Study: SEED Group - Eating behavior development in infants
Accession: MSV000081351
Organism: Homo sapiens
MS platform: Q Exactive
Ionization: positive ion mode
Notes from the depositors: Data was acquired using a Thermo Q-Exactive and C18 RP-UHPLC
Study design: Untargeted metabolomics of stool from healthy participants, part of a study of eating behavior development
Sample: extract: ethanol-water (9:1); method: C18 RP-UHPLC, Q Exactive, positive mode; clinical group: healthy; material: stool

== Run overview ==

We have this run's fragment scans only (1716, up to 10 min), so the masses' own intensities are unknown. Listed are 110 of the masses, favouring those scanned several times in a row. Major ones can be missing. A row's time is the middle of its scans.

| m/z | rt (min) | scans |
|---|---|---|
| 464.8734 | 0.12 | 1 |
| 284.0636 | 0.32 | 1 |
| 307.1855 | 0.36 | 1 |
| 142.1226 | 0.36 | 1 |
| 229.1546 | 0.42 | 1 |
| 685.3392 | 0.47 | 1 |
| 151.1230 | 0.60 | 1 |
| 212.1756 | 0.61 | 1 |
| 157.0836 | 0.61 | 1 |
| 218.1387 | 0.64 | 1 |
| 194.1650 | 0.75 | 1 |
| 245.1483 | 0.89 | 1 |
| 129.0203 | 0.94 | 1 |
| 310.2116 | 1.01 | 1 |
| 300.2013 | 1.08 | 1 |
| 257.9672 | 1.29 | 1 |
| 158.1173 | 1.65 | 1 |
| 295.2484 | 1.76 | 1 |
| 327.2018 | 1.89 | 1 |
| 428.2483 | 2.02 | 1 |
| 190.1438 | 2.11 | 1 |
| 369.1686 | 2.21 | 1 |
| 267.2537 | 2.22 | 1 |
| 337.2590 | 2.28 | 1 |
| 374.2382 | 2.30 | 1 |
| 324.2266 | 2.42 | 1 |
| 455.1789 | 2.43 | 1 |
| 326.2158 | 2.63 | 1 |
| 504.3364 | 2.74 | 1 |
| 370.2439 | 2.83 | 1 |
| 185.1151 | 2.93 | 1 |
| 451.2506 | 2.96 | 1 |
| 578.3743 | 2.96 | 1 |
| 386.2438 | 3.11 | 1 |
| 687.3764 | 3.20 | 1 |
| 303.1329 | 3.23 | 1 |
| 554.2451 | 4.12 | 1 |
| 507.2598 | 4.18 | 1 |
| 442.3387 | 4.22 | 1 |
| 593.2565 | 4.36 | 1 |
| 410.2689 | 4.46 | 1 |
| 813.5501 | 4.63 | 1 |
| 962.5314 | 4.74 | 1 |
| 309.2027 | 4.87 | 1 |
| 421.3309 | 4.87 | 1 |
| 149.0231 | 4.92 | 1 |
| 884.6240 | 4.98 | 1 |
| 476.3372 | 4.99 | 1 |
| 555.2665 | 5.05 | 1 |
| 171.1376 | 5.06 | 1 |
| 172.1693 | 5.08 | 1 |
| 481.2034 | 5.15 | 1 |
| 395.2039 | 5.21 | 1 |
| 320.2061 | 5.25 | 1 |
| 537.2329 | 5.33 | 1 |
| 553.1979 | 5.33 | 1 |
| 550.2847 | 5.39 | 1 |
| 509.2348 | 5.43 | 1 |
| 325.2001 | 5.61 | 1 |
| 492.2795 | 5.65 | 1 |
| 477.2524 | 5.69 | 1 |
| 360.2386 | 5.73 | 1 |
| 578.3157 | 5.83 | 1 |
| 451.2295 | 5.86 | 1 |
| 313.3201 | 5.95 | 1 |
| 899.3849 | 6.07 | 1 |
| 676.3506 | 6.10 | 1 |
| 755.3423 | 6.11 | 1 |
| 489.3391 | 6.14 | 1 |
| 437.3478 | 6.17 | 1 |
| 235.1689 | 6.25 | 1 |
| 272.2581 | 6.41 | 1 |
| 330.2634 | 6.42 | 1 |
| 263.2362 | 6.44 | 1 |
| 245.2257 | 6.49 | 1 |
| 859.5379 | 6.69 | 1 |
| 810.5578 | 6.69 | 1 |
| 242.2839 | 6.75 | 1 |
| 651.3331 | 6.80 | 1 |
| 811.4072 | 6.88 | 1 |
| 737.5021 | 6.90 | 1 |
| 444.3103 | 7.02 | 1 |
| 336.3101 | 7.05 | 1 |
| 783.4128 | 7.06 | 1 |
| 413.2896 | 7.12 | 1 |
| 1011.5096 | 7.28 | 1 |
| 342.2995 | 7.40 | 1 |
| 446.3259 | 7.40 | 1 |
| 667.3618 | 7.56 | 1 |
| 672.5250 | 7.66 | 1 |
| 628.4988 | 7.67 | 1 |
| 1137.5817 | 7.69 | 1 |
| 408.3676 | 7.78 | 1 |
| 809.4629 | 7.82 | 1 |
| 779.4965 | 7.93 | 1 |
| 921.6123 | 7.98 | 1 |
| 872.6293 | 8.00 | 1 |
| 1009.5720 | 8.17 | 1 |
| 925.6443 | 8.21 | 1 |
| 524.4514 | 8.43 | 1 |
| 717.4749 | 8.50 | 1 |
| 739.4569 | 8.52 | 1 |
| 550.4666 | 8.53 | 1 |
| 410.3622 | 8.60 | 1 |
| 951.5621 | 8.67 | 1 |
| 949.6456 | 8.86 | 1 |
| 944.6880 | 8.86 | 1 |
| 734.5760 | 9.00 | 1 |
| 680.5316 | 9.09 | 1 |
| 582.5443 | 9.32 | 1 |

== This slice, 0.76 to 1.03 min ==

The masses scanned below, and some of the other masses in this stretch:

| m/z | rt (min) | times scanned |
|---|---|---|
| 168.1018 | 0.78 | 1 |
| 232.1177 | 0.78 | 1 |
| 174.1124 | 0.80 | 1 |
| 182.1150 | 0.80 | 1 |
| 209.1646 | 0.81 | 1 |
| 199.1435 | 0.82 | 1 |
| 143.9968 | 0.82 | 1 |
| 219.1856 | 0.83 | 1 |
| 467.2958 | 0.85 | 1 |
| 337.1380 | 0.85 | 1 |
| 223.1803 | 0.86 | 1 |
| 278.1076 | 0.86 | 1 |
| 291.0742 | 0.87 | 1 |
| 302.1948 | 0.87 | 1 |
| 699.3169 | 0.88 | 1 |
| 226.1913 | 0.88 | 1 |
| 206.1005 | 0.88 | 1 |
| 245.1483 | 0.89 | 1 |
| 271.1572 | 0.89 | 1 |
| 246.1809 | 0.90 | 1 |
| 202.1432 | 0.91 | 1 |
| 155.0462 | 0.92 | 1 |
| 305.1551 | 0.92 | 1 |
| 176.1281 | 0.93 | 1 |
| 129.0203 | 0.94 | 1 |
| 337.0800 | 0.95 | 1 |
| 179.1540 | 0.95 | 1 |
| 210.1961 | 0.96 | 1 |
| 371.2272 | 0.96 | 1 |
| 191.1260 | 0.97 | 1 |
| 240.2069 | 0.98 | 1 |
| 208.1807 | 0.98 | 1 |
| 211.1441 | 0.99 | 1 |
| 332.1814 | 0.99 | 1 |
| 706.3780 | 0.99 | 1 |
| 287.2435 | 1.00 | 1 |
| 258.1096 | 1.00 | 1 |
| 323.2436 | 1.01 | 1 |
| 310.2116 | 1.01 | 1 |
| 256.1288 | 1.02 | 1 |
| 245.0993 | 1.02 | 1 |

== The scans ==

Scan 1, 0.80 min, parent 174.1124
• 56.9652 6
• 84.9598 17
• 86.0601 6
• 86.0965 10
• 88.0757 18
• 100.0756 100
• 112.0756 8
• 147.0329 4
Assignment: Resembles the [M+H-H2O]+ spectrum of 3-hydroxybutyroyl 5-aminovaleric acid (CC(O)CC(=O)NCCCCC(=O)O, m/z 186.1125); the precursor differs by -C. Ion formula C8H16NO3+. The formula is firmer than the structure.
Peaks: 86.0601 C4H8NO+ (C4H8O2 lost) | 88.0757 C4H10NO+ (C4H6O2 lost) | 100.0756 C5H10NO+ (C3H6O2 lost)

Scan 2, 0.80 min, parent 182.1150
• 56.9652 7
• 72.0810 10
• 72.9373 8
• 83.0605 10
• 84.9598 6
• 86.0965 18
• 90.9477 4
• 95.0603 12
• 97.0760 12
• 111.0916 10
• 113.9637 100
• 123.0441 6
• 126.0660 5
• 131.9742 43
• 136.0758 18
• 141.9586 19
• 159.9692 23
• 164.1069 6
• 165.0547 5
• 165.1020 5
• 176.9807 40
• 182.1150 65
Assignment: The ion is C8H17NNaO2+. Another ion of the same compound would help confirm this. Some main peaks are unassigned, so the spectrum may be mixed.

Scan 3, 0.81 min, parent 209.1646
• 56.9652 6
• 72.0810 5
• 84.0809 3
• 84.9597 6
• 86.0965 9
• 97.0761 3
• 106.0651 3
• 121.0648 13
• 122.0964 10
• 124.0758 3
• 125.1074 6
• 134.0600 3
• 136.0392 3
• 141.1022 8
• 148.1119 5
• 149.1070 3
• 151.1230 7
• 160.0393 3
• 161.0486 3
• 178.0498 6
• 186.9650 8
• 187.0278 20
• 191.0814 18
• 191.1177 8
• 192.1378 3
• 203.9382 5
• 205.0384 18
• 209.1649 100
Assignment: Best ion formula, uncertain: C12H21N2O+. A better scan would help confirm this.

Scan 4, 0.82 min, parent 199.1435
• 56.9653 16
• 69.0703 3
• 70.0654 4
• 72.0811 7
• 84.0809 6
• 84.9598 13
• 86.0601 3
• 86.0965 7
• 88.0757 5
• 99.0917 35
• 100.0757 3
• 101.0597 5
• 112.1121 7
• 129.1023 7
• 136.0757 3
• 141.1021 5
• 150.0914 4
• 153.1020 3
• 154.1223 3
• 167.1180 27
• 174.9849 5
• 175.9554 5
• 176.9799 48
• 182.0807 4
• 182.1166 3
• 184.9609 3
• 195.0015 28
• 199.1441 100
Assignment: Best ion formula, uncertain: C10H19N2O2+.

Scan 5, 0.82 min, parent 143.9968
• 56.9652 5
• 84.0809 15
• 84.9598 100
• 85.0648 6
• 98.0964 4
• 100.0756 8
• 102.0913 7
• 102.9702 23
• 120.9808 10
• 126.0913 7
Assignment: Reads as inorganic or metal-containing ion. (p = 0.80)

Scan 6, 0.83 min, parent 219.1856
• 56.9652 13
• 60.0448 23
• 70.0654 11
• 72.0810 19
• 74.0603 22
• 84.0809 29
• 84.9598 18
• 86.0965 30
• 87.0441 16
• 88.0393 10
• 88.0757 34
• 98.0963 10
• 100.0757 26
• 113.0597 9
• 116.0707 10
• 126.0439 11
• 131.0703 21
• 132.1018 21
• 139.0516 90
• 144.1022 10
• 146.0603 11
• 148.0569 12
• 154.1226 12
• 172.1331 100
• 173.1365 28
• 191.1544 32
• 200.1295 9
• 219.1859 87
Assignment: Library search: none. No formula scored well. Precursor loses C2H4 to 191.1544. Small ions: 98.0963 C6H12N+, 86.0965 C5H12N+, 84.0809 C5H10N+, 72.0810 C4H10N+, 70.0654 C4H8N+. Commonly read as 86.0965 (leucine or isoleucine immonium), 84.0809 (lysine or pipecolate immonium), though other structures fit.

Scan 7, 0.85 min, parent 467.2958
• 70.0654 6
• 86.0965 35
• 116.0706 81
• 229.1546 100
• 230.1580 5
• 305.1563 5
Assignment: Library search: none. No formula scored well. Small ions: 116.0706 C5H10NO2+, 86.0965 C5H12N+, 70.0654 C4H8N+. Commonly read as 86.0965 (leucine or isoleucine immonium), though other structures fit.

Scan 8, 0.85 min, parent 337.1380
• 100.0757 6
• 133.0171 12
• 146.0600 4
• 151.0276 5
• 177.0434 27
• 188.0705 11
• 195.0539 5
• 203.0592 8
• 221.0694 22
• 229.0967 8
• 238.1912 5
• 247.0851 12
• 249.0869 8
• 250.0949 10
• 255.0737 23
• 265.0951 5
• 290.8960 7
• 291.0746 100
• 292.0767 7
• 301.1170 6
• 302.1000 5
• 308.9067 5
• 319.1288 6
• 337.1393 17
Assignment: Ion C16H21N2O6+, likely [M+H]+ of C16H20N2O6; structure open. A better scan would help confirm this. (p = 0.87).
Peaks: 100.0757 C5H10NO+ | 146.0600 C9H8NO+ | 188.0705 C11H10NO2+ | 229.0967 C13H13N2O2+ | 249.0869 C12H13N2O4+ (C4H8O2 lost) | 255.0737 C11H13NO6+• | 291.0746 C14H13NO6+• | 301.1170 C16H17N2O4+ (2 H2O lost) | 319.1288 C16H19N2O5+ (H2O lost) | 337.1393 C16H21N2O6+ precursor

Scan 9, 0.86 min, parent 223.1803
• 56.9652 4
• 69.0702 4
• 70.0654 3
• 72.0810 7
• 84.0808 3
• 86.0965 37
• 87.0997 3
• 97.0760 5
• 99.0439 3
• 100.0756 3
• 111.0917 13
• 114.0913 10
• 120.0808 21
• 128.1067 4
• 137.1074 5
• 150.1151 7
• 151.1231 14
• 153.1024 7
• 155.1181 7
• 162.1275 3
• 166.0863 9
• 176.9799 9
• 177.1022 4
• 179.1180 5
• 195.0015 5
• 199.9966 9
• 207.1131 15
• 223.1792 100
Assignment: Best ion formula, uncertain: C13H23N2O+. May be an in-source fragment. (p = 0.72).
Peaks: 69.0702 C5H9+ | 70.0654 C4H8N+ | 72.0810 C4H10N+ | 84.0808 C5H10N+ | 86.0965 C5H12N+ | 97.0760 C5H9N2+ | 100.0756 C5H10NO+ | 111.0917 C6H11N2+ | 114.0913 C6H12NO+ | 120.0808 C8H10N+ | 128.1067 C7H14NO+ (C6H9N lost) | 137.1074 C8H13N2+ (C5H10O lost) | 150.1151 C9H14N2+• | 151.1231 C9H15N2+ (C4H8O lost) | 153.1024 C8H13N2O+ (C5H10 lost) | 155.1181 C8H15N2O+ (C5H8 lost) | 162.1275 C11H16N+ (C2H7NO lost) | 179.1180 C10H15N2O+ (C3H8 lost) | 223.1792 C13H23N2O+ precursor

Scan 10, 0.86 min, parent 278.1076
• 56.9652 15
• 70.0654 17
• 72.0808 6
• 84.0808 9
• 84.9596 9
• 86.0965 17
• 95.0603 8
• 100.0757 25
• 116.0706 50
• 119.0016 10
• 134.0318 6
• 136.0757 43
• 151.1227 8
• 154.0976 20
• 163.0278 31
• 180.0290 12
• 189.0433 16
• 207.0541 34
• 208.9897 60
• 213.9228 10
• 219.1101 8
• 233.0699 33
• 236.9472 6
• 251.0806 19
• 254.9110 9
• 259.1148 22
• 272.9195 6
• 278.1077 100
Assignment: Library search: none. No formula scored well. Small ions: 151.1227 C9H15N2+, 116.0706 C5H10NO2+, 100.0757 C5H10NO+, 95.0603 C5H7N2+, 86.0965 C5H12N+, 84.0808 C5H10N+, 72.0808 C4H10N+, 70.0654 C4H8N+. Commonly read as 86.0965 (leucine or isoleucine immonium), 84.0808 (lysine or pipecolate immonium), 70.0654 (proline immonium), though other structures fit.

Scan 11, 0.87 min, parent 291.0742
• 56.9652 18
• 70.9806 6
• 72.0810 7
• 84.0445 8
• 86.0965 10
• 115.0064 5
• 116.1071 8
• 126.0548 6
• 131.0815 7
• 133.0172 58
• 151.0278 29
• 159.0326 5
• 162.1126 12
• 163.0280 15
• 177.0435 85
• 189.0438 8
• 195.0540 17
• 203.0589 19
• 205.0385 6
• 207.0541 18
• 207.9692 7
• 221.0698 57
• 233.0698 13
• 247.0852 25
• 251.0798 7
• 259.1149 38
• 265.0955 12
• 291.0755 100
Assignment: Reads as calcium adduct ion (CaC10H19O7+). (p = 0.53)

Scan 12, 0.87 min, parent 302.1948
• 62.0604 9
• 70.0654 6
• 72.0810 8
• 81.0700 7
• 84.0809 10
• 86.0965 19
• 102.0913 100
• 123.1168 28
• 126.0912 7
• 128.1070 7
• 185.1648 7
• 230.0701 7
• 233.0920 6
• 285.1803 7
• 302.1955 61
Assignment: Best ion formula, uncertain: C15H28NO5+. (p = 0.74).
Ranked candidates for C15H27NO5 [M+H]+: 17% CC1(C)CC(OC(=O)CCC(=O)O)CC(C)(C)N1CCO | 5% CCON1C(C)(C)CC(OC(=O)CCC(=O)O)CC1(C)C | 78% other
Peaks: 62.0604 C2H8NO+ | 70.0654 C4H8N+ | 72.0810 C4H10N+ | 81.0700 C6H9+ | 84.0809 C5H10N+ | 86.0965 C5H12N+ | 102.0913 C5H12NO+ | 123.1168 C9H15+ | 126.0912 C7H12NO+ | 128.1070 C7H14NO+ | 302.1955 C15H28NO5+ precursor

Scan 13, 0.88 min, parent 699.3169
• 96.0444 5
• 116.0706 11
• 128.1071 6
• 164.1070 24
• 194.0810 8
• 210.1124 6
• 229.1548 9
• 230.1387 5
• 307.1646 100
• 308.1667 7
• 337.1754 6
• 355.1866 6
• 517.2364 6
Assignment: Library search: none. Ranked ion formulas (unconfirmed): C29H51N2O17+, score 0.50. Small ions: 164.1070 C10H14NO+, 128.1071 C7H14NO+, 116.0706 C5H10NO2+.

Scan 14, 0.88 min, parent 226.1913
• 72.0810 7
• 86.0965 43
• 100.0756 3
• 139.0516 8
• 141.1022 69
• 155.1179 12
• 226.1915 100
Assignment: Best ion formula, uncertain: C12H24N3O+. (p = 0.66).
Peaks: 72.0810 C4H10N+ | 86.0965 C5H12N+ | 100.0756 C5H10NO+ | 141.1022 C7H13N2O+ (C5H11N lost) | 155.1179 C8H15N2O+ (C4H9N lost) | 226.1915 C12H24N3O+ precursor

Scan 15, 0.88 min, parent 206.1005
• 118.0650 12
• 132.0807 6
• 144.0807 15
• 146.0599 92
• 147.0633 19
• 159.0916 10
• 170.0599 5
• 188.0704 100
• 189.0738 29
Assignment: [M+H]+ of C11H12N2O2, probably Tryptophan, NC(Cc1c[nH]c2ccccc12)C(=O)O. The selected precursor is its M+1 isotope peak. (p = 0.78)

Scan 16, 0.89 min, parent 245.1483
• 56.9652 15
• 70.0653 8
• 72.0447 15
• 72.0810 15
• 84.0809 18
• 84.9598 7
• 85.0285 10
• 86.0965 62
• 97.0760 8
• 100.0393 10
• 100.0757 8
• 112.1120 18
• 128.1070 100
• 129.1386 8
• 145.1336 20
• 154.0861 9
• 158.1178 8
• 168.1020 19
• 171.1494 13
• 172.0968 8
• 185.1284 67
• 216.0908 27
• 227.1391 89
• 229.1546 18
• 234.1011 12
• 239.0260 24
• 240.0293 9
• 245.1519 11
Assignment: Ion C11H21N2O4+, likely [M+H]+ of C11H20N2O4; structure open. (p = 0.93).
Ranked candidates for C11H20N2O4 [M+H]+: 20% CC(=O)NCCCCCNC(=O)CCC(=O)O (in silico) | 80% other
Peaks: 70.0653 C4H8N+ | 72.0447 C3H6NO+ | 72.0810 C4H10N+ | 84.0809 C5H10N+ | 85.0285 C4H5O2+ | 86.0965 C5H12N+ | 97.0760 C5H9N2+ | 100.0393 C4H6NO2+ | 100.0757 C5H10NO+ | 112.1120 C7H14N+ | 128.1070 C7H14NO+ | 129.1386 C7H17N2+ | 145.1336 C7H17N2O+ | 154.0861 C8H12NO2+ (C3H9NO2 lost) | 158.1178 C8H16NO2+ (C3H5NO2 lost) | 168.1020 C9H14NO2+ (C2H7NO2 lost) | 171.1494 C9H19N2O+ (C2H2O3 lost) | 172.0968 C8H14NO3+ (C3H7NO lost) | 185.1284 C9H17N2O2+ (C2H4O2 lost) | 227.1391 C11H19N2O3+ (H2O lost) | 245.1519 C11H21N2O4+ precursor

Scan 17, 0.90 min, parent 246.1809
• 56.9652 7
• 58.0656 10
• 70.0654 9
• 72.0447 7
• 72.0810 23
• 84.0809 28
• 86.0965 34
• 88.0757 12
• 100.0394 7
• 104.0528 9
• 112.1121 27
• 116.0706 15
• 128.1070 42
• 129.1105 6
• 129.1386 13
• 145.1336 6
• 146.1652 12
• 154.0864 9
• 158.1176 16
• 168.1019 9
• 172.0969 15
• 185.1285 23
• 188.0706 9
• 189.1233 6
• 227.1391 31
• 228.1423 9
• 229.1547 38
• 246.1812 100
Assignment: Best ion formula, uncertain: C11H24N3O3+. (p = 0.84).
Peaks: 58.0656 C3H8N+ | 70.0654 C4H8N+ | 72.0447 C3H6NO+ | 72.0810 C4H10N+ | 84.0809 C5H10N+ | 86.0965 C5H12N+ | 88.0757 C4H10NO+ | 100.0394 C4H6NO2+ | 112.1121 C7H14N+ | 116.0706 C5H10NO2+ | 128.1070 C7H14NO+ | 129.1386 C7H17N2+ | 145.1336 C7H17N2O+ | 146.1652 C7H20N3+ | 154.0864 C8H12NO2+ | 158.1176 C8H16NO2+ (C3H8N2O lost) | 168.1019 C9H14NO2+ | 172.0969 C8H14NO3+ (C3H10N2 lost) | 185.1285 C9H17N2O2+ (C2H7NO lost) | 189.1233 C8H17N2O3+ (C3H7N lost) | 229.1547 C11H21N2O3+ (NH3 lost) | 246.1812 C11H24N3O3+ precursor

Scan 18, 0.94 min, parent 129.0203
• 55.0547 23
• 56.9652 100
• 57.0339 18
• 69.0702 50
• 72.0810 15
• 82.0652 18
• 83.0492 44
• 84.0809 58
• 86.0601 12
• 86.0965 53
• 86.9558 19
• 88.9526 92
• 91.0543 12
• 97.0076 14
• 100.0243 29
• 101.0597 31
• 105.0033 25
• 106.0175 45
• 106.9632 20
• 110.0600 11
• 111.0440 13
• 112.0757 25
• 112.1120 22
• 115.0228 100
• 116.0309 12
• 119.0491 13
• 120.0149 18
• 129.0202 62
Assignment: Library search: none. No formula scored well. Small ions: 57.0339 C3H5O+.

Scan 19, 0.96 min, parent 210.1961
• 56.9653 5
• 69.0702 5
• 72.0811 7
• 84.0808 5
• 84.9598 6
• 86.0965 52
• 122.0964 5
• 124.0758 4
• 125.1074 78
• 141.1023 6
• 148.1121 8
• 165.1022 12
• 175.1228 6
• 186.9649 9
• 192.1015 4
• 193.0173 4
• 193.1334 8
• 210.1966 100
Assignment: Best ion formula, uncertain: C12H24N3+. (p = 0.58).
Peaks: 69.0702 C5H9+ | 72.0811 C4H10N+ | 84.0808 C5H10N+ | 86.0965 C5H12N+ | 122.0964 C8H12N+ (C4H12N2 lost) | 125.1074 C7H13N2+ (C5H11N lost) | 210.1966 C12H24N3+ precursor

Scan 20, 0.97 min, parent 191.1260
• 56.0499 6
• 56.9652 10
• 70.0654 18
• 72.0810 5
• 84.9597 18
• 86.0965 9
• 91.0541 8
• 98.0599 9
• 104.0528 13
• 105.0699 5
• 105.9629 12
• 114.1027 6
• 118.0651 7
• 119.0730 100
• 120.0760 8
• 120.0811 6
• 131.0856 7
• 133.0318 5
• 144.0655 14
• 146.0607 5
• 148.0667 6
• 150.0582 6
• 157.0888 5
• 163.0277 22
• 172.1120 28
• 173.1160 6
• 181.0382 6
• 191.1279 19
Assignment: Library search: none. No formula scored well. Small ions: 86.0965 C5H12N+, 72.0810 C4H10N+, 70.0654 C4H8N+, 56.0499 C3H6N+. Commonly read as 70.0654 (proline immonium), though other structures fit.

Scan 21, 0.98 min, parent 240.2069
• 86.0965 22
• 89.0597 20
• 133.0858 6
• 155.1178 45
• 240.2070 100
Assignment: Best ion formula, uncertain: C13H26N3O+. Another ion of the same compound would help confirm this. (p = 0.89).
Peaks: 86.0965 C5H12N+ | 155.1178 C8H15N2O+ (C5H11N lost) | 240.2070 C13H26N3O+ precursor

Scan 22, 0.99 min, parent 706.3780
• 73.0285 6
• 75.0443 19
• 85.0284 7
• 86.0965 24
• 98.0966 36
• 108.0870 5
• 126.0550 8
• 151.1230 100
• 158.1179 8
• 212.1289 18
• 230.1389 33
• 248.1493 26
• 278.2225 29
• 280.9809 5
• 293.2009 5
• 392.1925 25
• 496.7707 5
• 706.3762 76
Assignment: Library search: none. No formula scored well. Small ions: 158.1179 C8H16NO2+, 151.1230 C9H15N2+, 126.0550 C6H8NO2+, 98.0966 C6H12N+, 86.0965 C5H12N+, 85.0284 C4H5O2+, 75.0443 C3H7O2+, 73.0285 C3H5O2+. Commonly read as 86.0965 (leucine or isoleucine immonium), though other structures fit.

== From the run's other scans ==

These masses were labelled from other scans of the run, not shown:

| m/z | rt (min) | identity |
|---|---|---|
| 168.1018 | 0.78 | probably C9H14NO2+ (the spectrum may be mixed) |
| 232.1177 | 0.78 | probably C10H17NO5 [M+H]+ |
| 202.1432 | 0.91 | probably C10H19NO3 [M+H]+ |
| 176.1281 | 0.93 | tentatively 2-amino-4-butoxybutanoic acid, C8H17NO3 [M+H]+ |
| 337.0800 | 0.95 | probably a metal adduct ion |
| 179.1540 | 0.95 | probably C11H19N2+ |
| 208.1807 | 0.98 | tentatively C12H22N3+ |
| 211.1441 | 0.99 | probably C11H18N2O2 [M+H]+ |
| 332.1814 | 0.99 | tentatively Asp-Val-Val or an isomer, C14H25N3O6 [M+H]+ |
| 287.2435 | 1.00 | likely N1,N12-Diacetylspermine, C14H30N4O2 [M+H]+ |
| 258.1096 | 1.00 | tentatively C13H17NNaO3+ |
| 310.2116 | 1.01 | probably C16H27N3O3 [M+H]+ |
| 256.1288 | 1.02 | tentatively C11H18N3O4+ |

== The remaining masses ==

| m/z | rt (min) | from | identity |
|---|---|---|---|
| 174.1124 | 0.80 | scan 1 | C8H16NO3+ |
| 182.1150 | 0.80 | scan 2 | probably C8H17NNaO2+ (the spectrum may be mixed) |
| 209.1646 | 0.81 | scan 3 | tentatively C12H21N2O+ |
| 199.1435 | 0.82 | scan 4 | tentatively C10H19N2O2+ |
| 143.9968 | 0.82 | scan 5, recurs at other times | probably an inorganic or metal-containing ion (perhaps background, or a peak's tail) |
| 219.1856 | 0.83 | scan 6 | not assigned |
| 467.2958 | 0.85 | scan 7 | not assigned |
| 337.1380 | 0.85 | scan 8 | probably C16H20N2O6 [M+H]+ |
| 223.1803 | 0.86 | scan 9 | tentatively C13H23N2O+ |
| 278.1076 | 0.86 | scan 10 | not assigned |
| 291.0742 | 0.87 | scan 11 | probably a calcium adduct ion |
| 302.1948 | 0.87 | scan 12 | tentatively C15H28NO5+ |
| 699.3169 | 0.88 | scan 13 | not assigned |
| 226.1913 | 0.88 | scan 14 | tentatively C12H24N3O+ |
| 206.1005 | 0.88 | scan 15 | perhaps an isotope peak of C11H13N2O2+ |
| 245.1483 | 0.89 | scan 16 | probably C11H20N2O4 [M+H]+ |
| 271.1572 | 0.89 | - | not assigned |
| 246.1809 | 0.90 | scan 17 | tentatively C11H24N3O3+ |
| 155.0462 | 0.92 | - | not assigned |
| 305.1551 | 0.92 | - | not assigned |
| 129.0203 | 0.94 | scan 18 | not assigned |
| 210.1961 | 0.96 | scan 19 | tentatively C12H24N3+ |
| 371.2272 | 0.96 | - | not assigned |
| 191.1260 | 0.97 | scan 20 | not assigned |
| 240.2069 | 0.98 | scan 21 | tentatively C13H26N3O+ |
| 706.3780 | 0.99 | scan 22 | not assigned |
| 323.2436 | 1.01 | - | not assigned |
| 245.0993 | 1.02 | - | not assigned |